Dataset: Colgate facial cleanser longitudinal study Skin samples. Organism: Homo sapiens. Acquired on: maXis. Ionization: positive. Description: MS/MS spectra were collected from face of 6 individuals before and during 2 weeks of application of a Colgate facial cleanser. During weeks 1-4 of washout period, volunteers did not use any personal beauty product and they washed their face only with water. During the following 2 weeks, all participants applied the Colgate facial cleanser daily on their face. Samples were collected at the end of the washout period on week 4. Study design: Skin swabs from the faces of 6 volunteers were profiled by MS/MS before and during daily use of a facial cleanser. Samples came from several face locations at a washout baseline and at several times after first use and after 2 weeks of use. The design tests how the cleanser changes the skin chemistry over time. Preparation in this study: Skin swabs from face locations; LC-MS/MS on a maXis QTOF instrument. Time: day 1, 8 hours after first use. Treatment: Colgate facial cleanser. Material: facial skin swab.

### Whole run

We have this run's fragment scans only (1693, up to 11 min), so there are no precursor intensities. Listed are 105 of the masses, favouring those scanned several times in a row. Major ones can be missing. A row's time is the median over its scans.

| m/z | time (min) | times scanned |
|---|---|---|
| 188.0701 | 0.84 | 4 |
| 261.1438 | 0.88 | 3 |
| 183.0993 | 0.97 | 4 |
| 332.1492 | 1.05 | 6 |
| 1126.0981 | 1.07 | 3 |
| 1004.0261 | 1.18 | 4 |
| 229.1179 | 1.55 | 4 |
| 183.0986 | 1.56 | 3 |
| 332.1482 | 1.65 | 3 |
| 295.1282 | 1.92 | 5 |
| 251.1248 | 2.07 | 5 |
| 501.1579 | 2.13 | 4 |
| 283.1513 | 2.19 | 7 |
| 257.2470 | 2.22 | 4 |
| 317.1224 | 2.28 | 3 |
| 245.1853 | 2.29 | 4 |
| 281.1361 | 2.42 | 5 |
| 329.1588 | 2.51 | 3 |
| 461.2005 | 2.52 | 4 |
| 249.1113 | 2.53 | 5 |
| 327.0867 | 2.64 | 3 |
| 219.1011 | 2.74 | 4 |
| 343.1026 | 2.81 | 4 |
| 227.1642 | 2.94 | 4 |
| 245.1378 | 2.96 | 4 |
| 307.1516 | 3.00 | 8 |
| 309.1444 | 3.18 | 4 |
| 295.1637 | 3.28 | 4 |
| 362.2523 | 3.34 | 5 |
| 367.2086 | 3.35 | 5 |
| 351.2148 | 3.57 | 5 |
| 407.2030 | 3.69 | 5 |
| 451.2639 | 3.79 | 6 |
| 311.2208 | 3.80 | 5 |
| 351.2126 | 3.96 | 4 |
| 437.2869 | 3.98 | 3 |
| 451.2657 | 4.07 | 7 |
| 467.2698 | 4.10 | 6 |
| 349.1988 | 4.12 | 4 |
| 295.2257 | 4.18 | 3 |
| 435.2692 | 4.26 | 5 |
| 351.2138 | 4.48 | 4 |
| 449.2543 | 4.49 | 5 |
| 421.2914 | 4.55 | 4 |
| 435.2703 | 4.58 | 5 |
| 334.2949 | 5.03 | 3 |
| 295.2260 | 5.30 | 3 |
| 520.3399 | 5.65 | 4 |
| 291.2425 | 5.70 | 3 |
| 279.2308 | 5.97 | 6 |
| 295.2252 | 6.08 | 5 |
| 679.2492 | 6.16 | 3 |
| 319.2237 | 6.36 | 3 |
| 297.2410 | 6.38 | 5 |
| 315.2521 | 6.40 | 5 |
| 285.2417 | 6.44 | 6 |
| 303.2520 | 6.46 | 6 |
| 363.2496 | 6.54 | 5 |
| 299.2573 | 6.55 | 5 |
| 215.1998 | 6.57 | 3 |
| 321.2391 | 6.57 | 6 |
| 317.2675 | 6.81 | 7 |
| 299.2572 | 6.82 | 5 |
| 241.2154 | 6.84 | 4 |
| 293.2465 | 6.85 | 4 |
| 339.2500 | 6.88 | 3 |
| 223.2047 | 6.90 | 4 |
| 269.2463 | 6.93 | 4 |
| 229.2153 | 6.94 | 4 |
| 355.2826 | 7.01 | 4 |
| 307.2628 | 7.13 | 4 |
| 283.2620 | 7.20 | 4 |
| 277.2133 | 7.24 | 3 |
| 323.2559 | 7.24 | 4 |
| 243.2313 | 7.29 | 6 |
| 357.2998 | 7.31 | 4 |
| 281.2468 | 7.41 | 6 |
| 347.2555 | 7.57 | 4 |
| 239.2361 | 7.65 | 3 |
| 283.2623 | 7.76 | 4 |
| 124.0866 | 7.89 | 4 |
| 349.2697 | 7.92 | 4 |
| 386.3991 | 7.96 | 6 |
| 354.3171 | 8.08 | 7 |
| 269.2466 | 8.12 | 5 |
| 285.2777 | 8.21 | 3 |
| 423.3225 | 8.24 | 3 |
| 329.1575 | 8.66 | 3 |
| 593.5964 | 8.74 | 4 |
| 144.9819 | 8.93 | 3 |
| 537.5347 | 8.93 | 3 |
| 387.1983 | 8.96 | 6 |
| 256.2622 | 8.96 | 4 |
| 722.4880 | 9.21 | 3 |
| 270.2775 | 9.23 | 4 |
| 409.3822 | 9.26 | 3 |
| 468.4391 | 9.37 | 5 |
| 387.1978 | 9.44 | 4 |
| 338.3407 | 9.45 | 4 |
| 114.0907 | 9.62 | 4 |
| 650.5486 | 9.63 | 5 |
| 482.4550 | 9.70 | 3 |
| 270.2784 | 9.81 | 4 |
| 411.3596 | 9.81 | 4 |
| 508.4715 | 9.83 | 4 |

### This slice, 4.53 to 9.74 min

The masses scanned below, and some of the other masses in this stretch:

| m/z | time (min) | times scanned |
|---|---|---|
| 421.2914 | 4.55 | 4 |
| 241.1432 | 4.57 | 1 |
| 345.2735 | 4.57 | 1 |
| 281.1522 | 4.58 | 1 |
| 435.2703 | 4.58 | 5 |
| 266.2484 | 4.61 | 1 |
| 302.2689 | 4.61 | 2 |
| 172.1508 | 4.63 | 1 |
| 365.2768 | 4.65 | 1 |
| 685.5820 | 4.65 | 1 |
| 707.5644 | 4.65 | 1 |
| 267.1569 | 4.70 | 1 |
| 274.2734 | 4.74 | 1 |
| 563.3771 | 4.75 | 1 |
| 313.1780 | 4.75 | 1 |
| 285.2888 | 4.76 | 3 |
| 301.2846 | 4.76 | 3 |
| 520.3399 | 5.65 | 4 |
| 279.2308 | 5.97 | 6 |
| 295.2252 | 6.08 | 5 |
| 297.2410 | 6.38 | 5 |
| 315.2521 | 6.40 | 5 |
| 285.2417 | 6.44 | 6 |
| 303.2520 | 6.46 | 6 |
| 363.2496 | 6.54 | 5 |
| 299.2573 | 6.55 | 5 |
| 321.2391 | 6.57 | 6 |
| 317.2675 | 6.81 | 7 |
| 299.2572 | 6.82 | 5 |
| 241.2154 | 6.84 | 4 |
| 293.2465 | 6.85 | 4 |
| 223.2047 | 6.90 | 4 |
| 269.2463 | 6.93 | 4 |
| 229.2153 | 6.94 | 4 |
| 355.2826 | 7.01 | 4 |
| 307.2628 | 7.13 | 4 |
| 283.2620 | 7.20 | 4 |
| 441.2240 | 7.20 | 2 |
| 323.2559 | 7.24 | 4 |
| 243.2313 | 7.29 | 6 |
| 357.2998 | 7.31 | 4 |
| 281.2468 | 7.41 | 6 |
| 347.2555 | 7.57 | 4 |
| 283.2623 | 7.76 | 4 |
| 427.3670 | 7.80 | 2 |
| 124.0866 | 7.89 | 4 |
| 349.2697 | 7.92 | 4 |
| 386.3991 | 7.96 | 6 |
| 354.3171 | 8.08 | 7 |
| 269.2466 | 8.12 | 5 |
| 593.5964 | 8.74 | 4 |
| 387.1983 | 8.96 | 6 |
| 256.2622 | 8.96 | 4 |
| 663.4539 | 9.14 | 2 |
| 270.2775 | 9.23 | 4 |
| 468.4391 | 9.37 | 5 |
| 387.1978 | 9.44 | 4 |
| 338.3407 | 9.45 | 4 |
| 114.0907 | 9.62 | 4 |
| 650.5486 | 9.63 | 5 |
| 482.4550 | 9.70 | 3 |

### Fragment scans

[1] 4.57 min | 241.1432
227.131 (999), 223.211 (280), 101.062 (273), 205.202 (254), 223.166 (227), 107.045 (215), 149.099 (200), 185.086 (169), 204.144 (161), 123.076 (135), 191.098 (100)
Best ion formula, uncertain: C13H21O4+. This scan alone may not settle the call. Some main peaks are unassigned, so the spectrum may be mixed.

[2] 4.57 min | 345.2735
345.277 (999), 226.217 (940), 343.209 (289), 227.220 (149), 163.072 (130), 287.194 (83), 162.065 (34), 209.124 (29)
Tentatively CCCCCCCCCCCC(=O)NCCN(CCO)CC(=O)O or a related isomer (C18H36N2O4, [M+H]+). This scan alone may not settle the call. (p = 0.62).
Annotated peaks: 345.277 precursor; 287.194 C14H27N2O4+ (loss of C4H10); 226.217 C14H28NO+ (loss of C4H9NO3); 163.072 C5H11N2O4+ (loss of C13H26)

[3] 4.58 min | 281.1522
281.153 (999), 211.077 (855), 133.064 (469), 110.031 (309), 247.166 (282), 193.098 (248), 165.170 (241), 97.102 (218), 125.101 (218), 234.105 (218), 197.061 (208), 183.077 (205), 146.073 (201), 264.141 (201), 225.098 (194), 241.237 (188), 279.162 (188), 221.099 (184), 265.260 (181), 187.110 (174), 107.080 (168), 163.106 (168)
Best ion formula, uncertain: C19H21O2+. Some main peaks are unassigned, so the spectrum may be mixed.

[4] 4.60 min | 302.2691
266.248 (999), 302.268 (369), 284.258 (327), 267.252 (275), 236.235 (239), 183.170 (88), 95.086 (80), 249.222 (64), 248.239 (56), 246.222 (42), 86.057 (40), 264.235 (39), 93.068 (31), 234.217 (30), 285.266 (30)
Tentatively the lipid SPB 17:1;O3 (C17H35NO3, [M+H]+). (p = 0.66).
Annotated peaks: 302.268 precursor; 284.258 C17H34NO2+ (loss of H2O); 266.248 C17H32NO+ (loss of 2 H2O); 249.222 C17H29O+ (loss of 2 H2O + NH3); 95.086 C7H11+

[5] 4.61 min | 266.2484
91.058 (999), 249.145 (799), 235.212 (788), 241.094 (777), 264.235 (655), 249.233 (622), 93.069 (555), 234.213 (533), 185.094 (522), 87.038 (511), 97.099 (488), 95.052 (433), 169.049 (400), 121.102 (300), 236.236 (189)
Small ions: 121.102 C9H13+, 93.069 C7H9+.

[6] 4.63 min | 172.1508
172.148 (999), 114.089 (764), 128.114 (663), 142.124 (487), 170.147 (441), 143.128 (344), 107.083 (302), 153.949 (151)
No confident match or formula.

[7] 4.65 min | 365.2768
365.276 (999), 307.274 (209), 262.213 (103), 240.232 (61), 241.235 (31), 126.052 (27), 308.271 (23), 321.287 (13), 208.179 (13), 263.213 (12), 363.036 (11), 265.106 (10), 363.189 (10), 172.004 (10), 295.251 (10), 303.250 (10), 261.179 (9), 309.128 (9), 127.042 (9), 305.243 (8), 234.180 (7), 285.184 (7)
[M+Na]+ of C19H38N2O3: Lauramidopropyl betaine, CCCCCCCCCCCC(=O)NCCC[N+](C)(C)CC(=O)[O-], or an isomer much like it. (p = 0.93). Class: Carboxylic acids and derivatives.
Annotated peaks: 365.276 precursor; 321.287 C18H38N2NaO+ (loss of CO2); 307.274 C19H35N2O+; 263.213 C16H27N2O+; 262.213 C15H29NNaO+ (loss of C4H9NO2); 240.232 C15H30NO+ (loss of C4H8NNaO2); 126.052 C4H9NNaO2+

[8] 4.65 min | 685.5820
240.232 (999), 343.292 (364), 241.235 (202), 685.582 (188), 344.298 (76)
Appears at about the same time as scan 7, and together they fit one molecule, C19H38N2O3, as [M+Na]+ there and [2M+H]+ here. Likely Lauramidopropyl betaine, CCCCCCCCCCCC(=O)NCCC[N+](C)(C)CC(=O)[O-] or a close isomer (C19H38N2O3, [2M+H]+). Another ion of the same compound would help confirm this. (p = 0.84).
Annotated peaks: 685.582 precursor; 240.232 C15H30NO+

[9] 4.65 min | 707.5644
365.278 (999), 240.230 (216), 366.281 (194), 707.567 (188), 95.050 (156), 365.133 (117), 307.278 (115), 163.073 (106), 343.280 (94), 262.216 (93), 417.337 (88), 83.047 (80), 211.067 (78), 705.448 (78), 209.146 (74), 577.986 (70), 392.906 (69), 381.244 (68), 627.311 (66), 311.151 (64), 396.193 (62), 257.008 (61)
Elutes with scan 7, and the two masses fit one molecule, C19H38N2O3, as [M+Na]+ there and [2M+Na]+ here. That would make the ion C38H76N4NaO6+.
Annotated peaks: 707.567 precursor; 211.067 C4H11N4O6+; 163.073 C8H12NaO2+; 95.050 C6H7O+; 83.047 C3H8NaO+

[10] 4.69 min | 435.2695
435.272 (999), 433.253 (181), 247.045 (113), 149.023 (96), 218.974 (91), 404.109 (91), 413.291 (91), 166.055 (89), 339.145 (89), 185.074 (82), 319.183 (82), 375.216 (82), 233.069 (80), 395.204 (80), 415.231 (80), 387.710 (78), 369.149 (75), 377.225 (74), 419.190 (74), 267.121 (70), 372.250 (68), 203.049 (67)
Best ion formula, uncertain: C25H39O6+. This scan alone may not settle the call.

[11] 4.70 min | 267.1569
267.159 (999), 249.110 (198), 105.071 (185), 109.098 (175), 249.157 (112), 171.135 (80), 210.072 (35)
Composition C15H23O4+; not identified further. This scan alone may not settle the call.

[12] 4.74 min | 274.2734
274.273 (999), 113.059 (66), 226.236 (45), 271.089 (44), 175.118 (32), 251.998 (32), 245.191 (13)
Best ion formula, uncertain: C16H36NO2+.

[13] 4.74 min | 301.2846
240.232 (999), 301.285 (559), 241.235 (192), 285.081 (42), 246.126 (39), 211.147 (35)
Likely formula C17H36N2O2 ([M+H]+, ion C17H37N2O2+). This scan alone may not settle the call. (p = 0.90).
Annotated peaks: 301.285 precursor; 240.232 C15H30NO+ (loss of C2H7NO)
Ranked candidates for C17H36N2O2 [M+H]+: lauramidopropyl dimethylamine oxide, CCCCCCCCCCCC(=O)NCCC[N+](C)(C)[O-] 0.45; something else 0.55

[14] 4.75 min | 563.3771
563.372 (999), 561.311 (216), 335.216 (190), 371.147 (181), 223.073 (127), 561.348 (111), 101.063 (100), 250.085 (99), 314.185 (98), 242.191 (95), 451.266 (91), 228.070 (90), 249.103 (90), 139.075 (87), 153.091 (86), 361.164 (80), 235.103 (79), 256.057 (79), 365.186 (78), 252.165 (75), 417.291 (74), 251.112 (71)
Best ion formula, uncertain: C27H56NaO10+. Another ion of the same compound would help confirm this.

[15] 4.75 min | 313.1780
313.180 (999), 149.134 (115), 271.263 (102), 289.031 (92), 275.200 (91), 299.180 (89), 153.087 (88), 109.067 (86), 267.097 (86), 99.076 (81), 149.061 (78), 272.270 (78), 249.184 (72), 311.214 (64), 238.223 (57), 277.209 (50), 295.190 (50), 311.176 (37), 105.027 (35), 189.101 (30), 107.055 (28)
Best ion formula, uncertain: C20H25O3+. This scan alone may not settle the call.

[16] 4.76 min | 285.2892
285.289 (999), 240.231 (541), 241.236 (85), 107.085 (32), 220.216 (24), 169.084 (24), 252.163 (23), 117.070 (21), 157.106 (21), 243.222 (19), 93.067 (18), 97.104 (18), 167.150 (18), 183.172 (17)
Likely formula C17H36N2O ([M+H]+, ion C17H37N2O+). (p = 0.81).
Annotated peaks: 285.289 precursor; 240.231 C15H30NO+ (loss of C2H7N); 107.085 C8H11+
Ranked candidates for C17H36N2O [M+H]+: N-[3-(Dimethylamino)propyl]dodecanamide, CCCCCCCCCCCC(=O)NCCCN(C)C 0.18; N-[2-(dimethylamino)ethyl]tridecanamide, CCCCCCCCCCCCC(=O)NCCN(C)C 0.08; N-[3-(ethylamino)propyl]dodecanamide, CCCCCCCCCCCC(=O)NCCCNCC 0.04; something else 0.70

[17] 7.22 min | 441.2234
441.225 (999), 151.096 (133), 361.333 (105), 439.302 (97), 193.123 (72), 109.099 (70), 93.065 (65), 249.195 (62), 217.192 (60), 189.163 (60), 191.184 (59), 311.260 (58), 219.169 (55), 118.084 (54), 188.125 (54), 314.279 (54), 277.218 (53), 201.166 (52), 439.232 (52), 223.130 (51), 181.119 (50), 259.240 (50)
Best ion formula, uncertain: C24H34NaO6+.

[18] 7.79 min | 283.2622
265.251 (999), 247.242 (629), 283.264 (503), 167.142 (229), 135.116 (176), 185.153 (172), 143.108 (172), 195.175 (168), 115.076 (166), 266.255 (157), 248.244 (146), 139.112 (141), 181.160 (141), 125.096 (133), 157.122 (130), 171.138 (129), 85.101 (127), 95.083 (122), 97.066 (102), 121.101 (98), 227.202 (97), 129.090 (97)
Composition C18H35O2+; not identified further. (p = 1.00).
Annotated peaks: 283.264 precursor; 265.251 C18H33O+ (loss of H2O); 247.242 C18H31+ (loss of 2 H2O); 195.175 C13H23O+ (loss of C5H12O); 185.153 C11H21O2+ (loss of C7H14); 181.160 C12H21O+ (loss of C6H14O); 171.138 C10H19O2+ (loss of C8H16); 167.142 C11H19O+ (loss of C7H16O); 157.122 C9H17O2+ (loss of C9H18); 143.108 C8H15O2+ (loss of C10H20); 139.112 C9H15O+ (loss of C9H20O); 135.116 C10H15+; 129.090 C7H13O2+ (loss of C11H22); 125.096 C8H13O+ (loss of C10H22O); 121.101 C9H13+; 115.076 C6H11O2+ (loss of C12H24); 97.066 C6H9O+ (loss of C12H26O); 85.101 C6H13+ (loss of C12H22O2)

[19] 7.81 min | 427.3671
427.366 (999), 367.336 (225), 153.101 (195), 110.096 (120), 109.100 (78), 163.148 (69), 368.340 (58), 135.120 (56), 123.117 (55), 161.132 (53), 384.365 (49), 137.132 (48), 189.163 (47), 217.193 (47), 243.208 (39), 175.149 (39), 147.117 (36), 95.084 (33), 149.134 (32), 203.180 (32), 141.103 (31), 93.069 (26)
Likely formula C28H46N2O ([M+H]+, ion C28H47N2O+). (p = 0.80).
Annotated peaks: 427.366 precursor; 384.365 C27H46N+ (loss of HNCO); 367.336 C27H43+ (loss of CH4N2O); 217.193 C16H25+; 203.180 C15H23+; 189.163 C14H21+; 175.149 C13H19+; 163.148 C12H19+; 161.132 C12H17+; 153.101 C8H13N2O+; 147.117 C11H15+; 137.132 C10H17+; 123.117 C9H15+; 110.096 C7H12N+; 109.100 C8H13+; 95.084 C7H11+; 93.069 C7H9+

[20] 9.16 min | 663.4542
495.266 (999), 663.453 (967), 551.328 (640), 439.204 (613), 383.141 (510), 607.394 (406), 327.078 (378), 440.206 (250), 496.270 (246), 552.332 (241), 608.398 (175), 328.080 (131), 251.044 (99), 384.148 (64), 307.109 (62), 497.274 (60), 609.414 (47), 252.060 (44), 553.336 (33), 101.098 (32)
[M+H]+, C42H63O4P, CC(C)(C)c1ccc(OP(=O)(Oc2ccc(C(C)(C)C)cc2C(C)(C)C)Oc2ccc(C(C)(C)C)cc2C(C)(C)C)c(C(C)(C)C)c1, Tris(2,4-di-tert-butylphenyl)phosphate [level 2]. Class: Organic phosphoric acids and derivatives.
Annotated peaks: 663.453 precursor; 607.394 C38H56O4P+ (loss of C4H8); 551.328 C34H48O4P+ (loss of C8H16); 495.266 C30H40O4P+ (loss of C12H24); 439.204 C26H32O4P+; 383.141 C22H24O4P+

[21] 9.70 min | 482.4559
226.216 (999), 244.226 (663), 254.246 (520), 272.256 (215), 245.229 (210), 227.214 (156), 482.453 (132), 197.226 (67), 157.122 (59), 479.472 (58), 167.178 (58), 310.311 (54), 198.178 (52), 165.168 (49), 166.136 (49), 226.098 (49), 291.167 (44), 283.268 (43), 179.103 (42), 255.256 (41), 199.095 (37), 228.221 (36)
Likely formula C30H59NO3 ([M+H]+, ion C30H60NO3+). (p = 0.96). Class: Fatty Acyls.
Annotated peaks: 482.453 precursor; 310.311 C20H40NO+ (loss of C10H20O2); 272.256 C16H34NO2+; 254.246 C16H32NO+; 244.226 C14H30NO2+; 226.216 C14H28NO+; 197.226 C14H29+; 157.122 C9H17O2+
Ranked candidates for C30H59NO3 [M+H]+: CCCCCCCCCCCCCCCC(=O)OCCNC(=O)CCCCCCCCCCC (in silico) 0.16; something else 0.84

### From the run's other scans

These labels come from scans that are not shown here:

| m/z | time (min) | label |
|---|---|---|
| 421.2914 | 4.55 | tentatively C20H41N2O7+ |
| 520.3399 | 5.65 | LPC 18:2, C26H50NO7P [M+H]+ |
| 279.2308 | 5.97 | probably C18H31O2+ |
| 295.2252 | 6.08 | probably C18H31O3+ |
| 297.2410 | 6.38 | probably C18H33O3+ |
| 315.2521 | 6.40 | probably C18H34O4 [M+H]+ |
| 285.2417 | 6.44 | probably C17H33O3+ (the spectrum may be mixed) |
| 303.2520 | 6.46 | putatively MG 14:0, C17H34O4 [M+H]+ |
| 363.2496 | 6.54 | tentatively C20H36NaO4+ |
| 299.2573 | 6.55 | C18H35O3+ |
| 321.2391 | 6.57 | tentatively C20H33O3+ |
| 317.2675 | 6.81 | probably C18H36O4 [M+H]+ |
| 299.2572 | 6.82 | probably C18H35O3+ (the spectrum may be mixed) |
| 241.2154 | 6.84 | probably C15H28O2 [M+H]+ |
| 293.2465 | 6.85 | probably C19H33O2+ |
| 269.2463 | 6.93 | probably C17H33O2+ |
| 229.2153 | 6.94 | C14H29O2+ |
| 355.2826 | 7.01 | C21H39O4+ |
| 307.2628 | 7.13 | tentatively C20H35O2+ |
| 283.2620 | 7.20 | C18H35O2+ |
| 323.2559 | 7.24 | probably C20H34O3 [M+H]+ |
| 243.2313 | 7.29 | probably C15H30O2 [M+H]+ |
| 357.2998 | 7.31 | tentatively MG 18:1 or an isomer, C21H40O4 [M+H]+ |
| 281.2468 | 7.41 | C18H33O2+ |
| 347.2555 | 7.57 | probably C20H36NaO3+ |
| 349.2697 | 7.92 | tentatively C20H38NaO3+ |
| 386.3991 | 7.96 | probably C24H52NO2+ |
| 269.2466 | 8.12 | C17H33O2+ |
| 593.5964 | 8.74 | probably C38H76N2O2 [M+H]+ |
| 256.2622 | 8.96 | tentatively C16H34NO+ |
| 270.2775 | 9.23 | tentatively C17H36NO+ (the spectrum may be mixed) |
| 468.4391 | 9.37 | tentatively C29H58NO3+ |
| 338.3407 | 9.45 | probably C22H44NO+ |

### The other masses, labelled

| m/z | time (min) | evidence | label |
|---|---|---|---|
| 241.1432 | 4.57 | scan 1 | tentatively C13H21O4+ (the spectrum may be mixed) |
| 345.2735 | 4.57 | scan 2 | tentatively CCCCCCCCCCCC(=O)NCCN(CCO)CC(=O)O or an isomer, C18H36N2O4 [M+H]+, usually a lab contaminant |
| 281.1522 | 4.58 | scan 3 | tentatively C19H21O2+ (the spectrum may be mixed) |
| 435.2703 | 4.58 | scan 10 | tentatively C25H39O6+ |
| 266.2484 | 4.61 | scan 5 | not assigned |
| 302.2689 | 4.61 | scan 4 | tentatively SPB 17:1;O3, C17H35NO3 [M+H]+ |
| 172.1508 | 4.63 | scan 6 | not assigned |
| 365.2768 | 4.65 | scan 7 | Lauramidopropyl betaine or an isomer, C19H38N2O3 [M+Na]+, usually a lab contaminant |
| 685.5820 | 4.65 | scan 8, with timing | probably [2M+H]+ of the molecule that gives 365.2768 (Lauramidopropyl betaine or an isomer), usually a lab contaminant |
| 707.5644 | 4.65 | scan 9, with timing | probably [2M+Na]+ of the molecule that gives 365.2768 (Lauramidopropyl betaine or an isomer), usually a lab contaminant |
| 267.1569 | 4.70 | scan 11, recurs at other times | probably C15H23O4+ (perhaps background, or a peak's tail) |
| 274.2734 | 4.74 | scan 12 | tentatively C16H36NO2+ |
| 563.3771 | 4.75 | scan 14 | tentatively C27H56NaO10+ |
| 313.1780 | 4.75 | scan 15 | tentatively C20H25O3+ |
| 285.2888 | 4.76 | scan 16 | probably C17H36N2O [M+H]+ |
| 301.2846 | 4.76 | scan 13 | probably C17H36N2O2 [M+H]+ |
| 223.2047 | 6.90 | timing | probably [M+H-H2O]+ of the molecule that gives 241.2154 (C15H28O2) |
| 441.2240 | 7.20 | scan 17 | tentatively C24H34NaO6+ |
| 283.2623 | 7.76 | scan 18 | C18H35O2+ |
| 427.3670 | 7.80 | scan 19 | probably C28H46N2O [M+H]+ |
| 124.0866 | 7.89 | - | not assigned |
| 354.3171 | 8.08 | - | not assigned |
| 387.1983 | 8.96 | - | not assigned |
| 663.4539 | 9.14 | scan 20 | putatively Tris(2,4-di-tert-butylphenyl)phosphate, C42H63O4P [M+H]+, usually a lab contaminant |
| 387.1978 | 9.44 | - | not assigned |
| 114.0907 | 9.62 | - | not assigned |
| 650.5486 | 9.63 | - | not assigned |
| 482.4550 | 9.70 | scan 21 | probably C30H59NO3 [M+H]+ |

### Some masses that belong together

- At 4.65 min, 3 masses probably come from one molecule, Lauramidopropyl betaine or an isomer (C19H38N2O3), usually a lab contaminant: 365.2768 [M+Na]+, 685.5820 [2M+H]+ and 707.5644 [2M+Na]+.
- At 6.84 min, 2 masses probably come from one molecule, C15H28O2: 241.2154 [M+H]+ and 223.2047 [M+H-H2O]+.